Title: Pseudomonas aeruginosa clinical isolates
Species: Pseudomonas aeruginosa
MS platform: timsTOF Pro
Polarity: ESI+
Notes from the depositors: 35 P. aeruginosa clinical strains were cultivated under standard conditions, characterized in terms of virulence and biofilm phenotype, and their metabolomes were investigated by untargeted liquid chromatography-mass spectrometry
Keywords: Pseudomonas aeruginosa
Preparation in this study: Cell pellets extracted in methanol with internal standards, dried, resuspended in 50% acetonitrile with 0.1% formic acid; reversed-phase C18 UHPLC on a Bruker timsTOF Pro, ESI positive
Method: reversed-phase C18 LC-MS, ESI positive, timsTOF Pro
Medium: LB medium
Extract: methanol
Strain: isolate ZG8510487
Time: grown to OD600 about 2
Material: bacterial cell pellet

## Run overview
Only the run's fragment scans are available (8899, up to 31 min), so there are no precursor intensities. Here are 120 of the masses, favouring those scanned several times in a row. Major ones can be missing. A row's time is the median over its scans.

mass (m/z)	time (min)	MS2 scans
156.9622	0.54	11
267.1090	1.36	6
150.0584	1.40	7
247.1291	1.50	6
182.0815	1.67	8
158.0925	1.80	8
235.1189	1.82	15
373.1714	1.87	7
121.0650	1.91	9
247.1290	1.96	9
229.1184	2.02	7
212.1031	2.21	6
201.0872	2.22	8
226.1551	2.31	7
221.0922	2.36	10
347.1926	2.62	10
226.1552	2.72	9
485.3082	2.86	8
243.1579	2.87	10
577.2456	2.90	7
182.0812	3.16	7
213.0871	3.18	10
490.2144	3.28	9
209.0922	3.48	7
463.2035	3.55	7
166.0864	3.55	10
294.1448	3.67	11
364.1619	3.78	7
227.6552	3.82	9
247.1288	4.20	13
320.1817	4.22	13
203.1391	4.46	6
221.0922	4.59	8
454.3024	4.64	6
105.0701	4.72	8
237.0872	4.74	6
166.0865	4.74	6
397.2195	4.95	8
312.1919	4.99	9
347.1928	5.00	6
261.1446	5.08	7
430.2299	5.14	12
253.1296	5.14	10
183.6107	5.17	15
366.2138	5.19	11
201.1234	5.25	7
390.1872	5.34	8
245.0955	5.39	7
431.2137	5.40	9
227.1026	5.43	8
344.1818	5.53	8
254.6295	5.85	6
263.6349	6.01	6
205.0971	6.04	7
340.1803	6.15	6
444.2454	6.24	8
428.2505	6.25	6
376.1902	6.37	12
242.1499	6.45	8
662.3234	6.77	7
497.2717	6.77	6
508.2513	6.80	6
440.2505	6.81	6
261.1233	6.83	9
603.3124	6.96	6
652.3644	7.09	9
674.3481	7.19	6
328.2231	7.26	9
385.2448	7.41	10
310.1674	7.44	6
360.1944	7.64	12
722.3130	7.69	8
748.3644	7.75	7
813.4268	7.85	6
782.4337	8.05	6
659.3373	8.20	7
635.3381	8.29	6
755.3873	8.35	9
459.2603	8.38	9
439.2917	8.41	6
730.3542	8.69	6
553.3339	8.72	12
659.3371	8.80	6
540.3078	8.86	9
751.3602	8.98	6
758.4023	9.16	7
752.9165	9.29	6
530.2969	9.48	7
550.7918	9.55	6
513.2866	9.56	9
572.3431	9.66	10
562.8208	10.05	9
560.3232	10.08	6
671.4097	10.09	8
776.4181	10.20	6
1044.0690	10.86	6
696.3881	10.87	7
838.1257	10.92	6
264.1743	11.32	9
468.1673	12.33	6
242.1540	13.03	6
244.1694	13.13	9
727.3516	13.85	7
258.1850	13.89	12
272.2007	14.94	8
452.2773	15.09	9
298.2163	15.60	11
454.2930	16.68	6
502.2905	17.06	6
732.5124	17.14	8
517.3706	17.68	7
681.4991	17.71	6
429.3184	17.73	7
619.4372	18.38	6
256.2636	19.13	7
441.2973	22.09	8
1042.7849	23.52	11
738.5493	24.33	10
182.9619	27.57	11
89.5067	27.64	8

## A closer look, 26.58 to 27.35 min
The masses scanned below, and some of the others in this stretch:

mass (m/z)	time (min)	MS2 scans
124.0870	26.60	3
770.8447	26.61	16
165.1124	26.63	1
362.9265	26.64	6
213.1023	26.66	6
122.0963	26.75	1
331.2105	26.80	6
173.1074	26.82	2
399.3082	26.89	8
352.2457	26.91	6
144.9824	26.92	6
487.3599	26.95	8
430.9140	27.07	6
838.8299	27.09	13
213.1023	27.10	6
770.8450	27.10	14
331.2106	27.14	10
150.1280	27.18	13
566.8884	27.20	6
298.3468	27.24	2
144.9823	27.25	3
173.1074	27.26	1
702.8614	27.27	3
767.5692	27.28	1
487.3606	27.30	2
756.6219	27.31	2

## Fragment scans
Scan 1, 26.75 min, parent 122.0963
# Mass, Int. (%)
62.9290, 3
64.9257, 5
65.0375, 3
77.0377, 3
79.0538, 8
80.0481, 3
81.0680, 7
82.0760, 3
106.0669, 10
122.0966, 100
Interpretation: Composition C8H12N+; not identified further.

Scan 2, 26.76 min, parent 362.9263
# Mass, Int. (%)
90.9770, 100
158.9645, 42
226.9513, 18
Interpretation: Likely salt cluster ion. (p = 0.80)

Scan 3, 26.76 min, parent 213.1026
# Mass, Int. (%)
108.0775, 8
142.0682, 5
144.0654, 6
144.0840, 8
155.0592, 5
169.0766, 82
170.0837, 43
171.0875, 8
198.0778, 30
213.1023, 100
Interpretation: C13H13N2O+; most likely C13H12N2O as [M+H]+. No structure assigned. This scan alone may not settle the call. (p = 0.83).
Chance of each structure for C13H12N2O [M+H]+:
39% Harmine, COc1ccc2c(c1)[nH]c1c(C)nccc12
9% 6-Methoxyharman, COc1ccc2[nH]c3c(C)nccc3c2c1
52% something else
Fragment ions:
m/z 169.0766 C11H9N2+ (loss of C2H4O)
m/z 170.0837 C11H10N2+•
m/z 213.1023 C13H13N2O+ (precursor)

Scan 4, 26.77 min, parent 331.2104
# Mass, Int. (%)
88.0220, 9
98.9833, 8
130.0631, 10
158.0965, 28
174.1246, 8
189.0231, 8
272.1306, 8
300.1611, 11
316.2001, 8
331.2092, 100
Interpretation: No annotation.

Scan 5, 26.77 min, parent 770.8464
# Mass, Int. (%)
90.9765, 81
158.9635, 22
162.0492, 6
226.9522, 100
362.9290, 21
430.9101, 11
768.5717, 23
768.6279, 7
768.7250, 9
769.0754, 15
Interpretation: Likely salt cluster ion. (p = 0.74)

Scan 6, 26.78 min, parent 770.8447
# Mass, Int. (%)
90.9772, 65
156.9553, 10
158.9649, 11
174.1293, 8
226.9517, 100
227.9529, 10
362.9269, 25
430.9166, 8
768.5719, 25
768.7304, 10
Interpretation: Reads as salt cluster ion (C8H15O23P2Na10+). (p = 0.74)

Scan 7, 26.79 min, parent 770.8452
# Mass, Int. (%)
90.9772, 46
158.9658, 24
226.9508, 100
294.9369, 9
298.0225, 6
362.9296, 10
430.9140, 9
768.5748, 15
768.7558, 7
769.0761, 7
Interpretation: Likely salt cluster ion. (p = 0.74)

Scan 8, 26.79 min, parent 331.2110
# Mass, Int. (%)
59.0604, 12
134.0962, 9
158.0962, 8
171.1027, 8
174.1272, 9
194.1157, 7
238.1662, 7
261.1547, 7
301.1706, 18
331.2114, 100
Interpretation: Small ions: 174.1272 C12H16N+, 158.0962 C11H12N+, 134.0962 C9H12N+, 59.0604 C2H7N2+.

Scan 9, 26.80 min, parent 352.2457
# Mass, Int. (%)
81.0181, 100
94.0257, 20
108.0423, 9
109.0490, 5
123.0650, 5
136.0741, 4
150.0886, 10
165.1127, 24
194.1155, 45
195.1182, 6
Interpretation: C18H35NNaO4+; most likely C18H35NO4 as [M+Na]+. No structure assigned. (p = 0.76).
Chance of each structure for C18H35NO4 [M+Na]+:
19% CCCCCCCCC1OOC(CCCCCCCC(N)=O)O1 (in silico)
81% something else
Fragment ions:
m/z 94.0257 C3H5NNaO+
m/z 108.0423 C4H7NNaO+
m/z 109.0490 C3H9O4+
m/z 123.0650 C4H11O4+
m/z 136.0741 C6H11NNaO+
m/z 150.0886 C7H13NNaO+
m/z 165.1127 C7H17O4+ (loss of C11H18NNa)
m/z 194.1155 C9H17NNaO2+ (loss of C9H18O2)

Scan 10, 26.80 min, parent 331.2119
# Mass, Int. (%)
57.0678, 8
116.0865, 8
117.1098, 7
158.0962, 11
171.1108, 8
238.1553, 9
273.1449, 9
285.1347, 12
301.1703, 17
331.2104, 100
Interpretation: Small ions: 158.0962 C11H12N+.

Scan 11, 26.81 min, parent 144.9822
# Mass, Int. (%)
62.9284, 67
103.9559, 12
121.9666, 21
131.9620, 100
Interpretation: Likely inorganic or metal-containing ion. (p = 0.80)

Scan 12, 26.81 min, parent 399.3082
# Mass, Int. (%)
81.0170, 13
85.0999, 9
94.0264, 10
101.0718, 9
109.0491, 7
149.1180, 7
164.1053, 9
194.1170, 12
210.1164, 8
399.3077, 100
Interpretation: Small ions: 149.1180 C7H17O3+, 109.0491 C3H9O4+.

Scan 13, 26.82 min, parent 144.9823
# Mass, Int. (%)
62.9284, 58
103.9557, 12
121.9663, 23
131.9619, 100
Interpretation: Likely inorganic or metal-containing ion. (p = 0.80)

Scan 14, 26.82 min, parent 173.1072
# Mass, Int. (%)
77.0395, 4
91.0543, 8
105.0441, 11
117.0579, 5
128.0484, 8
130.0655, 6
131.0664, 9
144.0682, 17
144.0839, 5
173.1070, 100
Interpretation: Composition C11H13N2+; not identified further.

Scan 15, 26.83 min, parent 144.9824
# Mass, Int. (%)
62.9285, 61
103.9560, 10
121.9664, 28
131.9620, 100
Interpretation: Likely inorganic or metal-containing ion. (p = 0.80)

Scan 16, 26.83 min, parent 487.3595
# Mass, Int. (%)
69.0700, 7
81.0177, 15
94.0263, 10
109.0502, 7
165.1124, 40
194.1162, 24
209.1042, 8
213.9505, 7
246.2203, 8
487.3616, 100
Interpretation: Small ions: 165.1124 C7H17O4+, 69.0700 C5H9+.

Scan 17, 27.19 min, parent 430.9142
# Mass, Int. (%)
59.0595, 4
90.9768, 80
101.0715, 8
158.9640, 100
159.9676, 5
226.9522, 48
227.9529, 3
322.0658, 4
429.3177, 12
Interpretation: Likely salt cluster ion. (p = 0.84)

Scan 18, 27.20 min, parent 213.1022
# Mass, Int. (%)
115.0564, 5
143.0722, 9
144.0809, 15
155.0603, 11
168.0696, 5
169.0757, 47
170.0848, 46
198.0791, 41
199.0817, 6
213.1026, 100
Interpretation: [M+H]+ of C13H12N2O, probably Harmine, COc1ccc2c(c1)[nH]c1c(C)nccc12. (p = 0.86). Class: Harmala alkaloids.
Chance of each structure for C13H12N2O [M+H]+:
86% Harmine, COc1ccc2c(c1)[nH]c1c(C)nccc12
14% something else
Fragment ions:
m/z 143.0722 C10H9N+•
m/z 144.0809 C10H10N+ (loss of C3H3NO)
m/z 155.0603 C10H7N2+ (loss of C3H6O)
m/z 169.0757 C11H9N2+ (loss of C2H4O)
m/z 170.0848 C11H10N2+•
m/z 198.0791 C12H10N2O+•
m/z 213.1026 C13H13N2O+ (precursor)

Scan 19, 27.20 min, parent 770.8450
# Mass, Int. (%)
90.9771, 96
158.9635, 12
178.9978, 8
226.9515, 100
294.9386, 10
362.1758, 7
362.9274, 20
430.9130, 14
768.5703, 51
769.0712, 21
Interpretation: Reads as salt cluster ion (C8H15O23P2Na10+). (p = 0.74)

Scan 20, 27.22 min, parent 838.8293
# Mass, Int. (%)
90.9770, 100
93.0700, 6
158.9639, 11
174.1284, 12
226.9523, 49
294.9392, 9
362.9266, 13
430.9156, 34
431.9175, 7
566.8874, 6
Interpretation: Small ions: 174.1284 C12H16N+, 93.0700 C7H9+.

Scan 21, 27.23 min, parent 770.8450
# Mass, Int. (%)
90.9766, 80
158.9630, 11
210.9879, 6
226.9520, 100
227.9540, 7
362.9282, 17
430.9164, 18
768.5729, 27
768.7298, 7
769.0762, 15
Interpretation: Reads as salt cluster ion (C8H15O23P2Na10+). (p = 0.74)

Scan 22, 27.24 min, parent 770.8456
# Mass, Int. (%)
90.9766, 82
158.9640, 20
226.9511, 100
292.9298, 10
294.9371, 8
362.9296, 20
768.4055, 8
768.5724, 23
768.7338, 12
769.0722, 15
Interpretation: Likely salt cluster ion. (p = 0.74)

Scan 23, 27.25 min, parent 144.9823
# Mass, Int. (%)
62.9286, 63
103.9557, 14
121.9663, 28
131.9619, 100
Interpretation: Likely inorganic or metal-containing ion. (p = 0.80)

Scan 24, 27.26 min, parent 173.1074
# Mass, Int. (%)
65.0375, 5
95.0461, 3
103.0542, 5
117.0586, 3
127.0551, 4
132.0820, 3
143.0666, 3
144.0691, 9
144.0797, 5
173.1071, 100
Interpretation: Composition C11H13N2+; not identified further.

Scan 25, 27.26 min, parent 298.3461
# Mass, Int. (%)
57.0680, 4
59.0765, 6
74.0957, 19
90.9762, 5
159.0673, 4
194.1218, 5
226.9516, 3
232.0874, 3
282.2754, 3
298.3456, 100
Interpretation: Composition C20H44N+; not identified further.

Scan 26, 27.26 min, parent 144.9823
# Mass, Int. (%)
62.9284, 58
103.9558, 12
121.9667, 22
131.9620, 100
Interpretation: Likely inorganic or metal-containing ion. (p = 0.80)

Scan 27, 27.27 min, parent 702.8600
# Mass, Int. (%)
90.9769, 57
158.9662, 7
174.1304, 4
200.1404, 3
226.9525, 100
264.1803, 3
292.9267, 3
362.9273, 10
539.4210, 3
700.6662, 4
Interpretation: Likely salt cluster ion. This scan alone may not settle the call. (p = 0.72)

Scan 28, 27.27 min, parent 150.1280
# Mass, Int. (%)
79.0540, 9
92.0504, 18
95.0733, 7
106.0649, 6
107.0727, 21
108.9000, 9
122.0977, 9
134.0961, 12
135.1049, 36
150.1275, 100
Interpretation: Composition C10H16N+; not identified further. This scan alone may not settle the call. (p = 0.97).
Fragment ions:
m/z 79.0540 C6H7+ (loss of C4H9N)
m/z 92.0504 C6H6N+ (loss of C4H10)
m/z 106.0649 C7H8N+ (loss of C3H8)
m/z 107.0727 C7H9N+•
m/z 134.0961 C9H12N+ (loss of CH4)
m/z 135.1049 C9H13N+•
m/z 150.1275 C10H16N+ (precursor)

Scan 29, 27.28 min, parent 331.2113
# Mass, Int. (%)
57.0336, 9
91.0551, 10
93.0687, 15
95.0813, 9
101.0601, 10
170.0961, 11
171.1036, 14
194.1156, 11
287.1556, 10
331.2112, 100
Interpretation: Small ions: 170.0961 C12H12N+, 101.0601 C5H9O2+, 57.0336 C3H5O+.

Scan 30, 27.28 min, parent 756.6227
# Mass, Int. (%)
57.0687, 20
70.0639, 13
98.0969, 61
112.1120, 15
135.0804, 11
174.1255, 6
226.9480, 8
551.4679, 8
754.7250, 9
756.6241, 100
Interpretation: Small ions: 135.0804 C9H11O+, 112.1120 C7H14N+, 98.0969 C6H12N+.

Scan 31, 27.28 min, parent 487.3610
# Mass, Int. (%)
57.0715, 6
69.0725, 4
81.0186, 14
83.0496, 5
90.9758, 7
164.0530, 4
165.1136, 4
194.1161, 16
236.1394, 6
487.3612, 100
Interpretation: Small ions: 165.1136 C8H13N4+, 83.0496 C5H7O+.

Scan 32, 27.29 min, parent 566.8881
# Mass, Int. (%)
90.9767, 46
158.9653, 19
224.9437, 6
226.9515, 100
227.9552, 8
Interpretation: Likely salt cluster ion. (p = 0.80)

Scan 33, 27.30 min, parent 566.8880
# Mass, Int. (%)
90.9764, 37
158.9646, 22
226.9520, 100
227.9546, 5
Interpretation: Likely salt cluster ion. (p = 0.80)

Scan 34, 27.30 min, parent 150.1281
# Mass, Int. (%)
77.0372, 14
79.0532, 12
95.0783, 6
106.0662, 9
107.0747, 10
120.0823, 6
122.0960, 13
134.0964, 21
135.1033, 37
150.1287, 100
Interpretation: Composition C10H16N+; not identified further. This scan alone may not settle the call.

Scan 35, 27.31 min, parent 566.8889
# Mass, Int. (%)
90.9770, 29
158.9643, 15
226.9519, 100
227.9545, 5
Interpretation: Likely salt cluster ion. (p = 0.80)

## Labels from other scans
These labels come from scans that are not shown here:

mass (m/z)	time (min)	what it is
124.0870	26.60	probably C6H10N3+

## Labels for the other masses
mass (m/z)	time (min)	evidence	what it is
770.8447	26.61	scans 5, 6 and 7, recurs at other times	probably a salt cluster ion (perhaps background, or a peak's tail)
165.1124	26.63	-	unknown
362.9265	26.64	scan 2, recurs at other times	probably a salt cluster ion (perhaps background, or a peak's tail)
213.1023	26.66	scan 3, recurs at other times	probably C13H12N2O [M+H]+ (perhaps background, or a peak's tail)
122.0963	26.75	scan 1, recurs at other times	probably C8H12N+ (perhaps background, or a peak's tail)
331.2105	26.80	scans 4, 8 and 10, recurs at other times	unknown (perhaps background, or a peak's tail)
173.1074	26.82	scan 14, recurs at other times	probably C11H13N2+ (perhaps background, or a peak's tail)
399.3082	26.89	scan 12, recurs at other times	unknown (perhaps background, or a peak's tail)
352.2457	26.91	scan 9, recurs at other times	probably C18H35NO4 [M+Na]+ (perhaps background, or a peak's tail)
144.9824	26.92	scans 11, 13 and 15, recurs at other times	probably an inorganic or metal-containing ion (perhaps background, or a peak's tail)
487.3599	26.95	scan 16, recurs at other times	unknown (perhaps background, or a peak's tail)
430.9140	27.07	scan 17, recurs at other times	probably a salt cluster ion (perhaps background, or a peak's tail)
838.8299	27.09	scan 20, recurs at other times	unknown (perhaps background, or a peak's tail)
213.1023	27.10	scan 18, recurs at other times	likely Harmine, C13H12N2O [M+H]+ (perhaps background, or a peak's tail)
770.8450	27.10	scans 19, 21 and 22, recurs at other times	probably a salt cluster ion (perhaps background, or a peak's tail)
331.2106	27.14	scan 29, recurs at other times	unknown (perhaps background, or a peak's tail)
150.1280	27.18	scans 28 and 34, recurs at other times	probably C10H16N+ (perhaps background, or a peak's tail)
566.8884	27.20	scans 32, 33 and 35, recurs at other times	probably a salt cluster ion (perhaps background, or a peak's tail)
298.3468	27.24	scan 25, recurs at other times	probably C20H44N+ (perhaps background, or a peak's tail)
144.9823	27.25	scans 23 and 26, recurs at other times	probably an inorganic or metal-containing ion (perhaps background, or a peak's tail)
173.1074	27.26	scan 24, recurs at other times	probably C11H13N2+ (perhaps background, or a peak's tail)
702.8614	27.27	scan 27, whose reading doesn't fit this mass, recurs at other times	unknown (perhaps background, or a peak's tail)
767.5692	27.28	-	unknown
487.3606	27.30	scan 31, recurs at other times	unknown (perhaps background, or a peak's tail)
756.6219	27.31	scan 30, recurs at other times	unknown (perhaps background, or a peak's tail)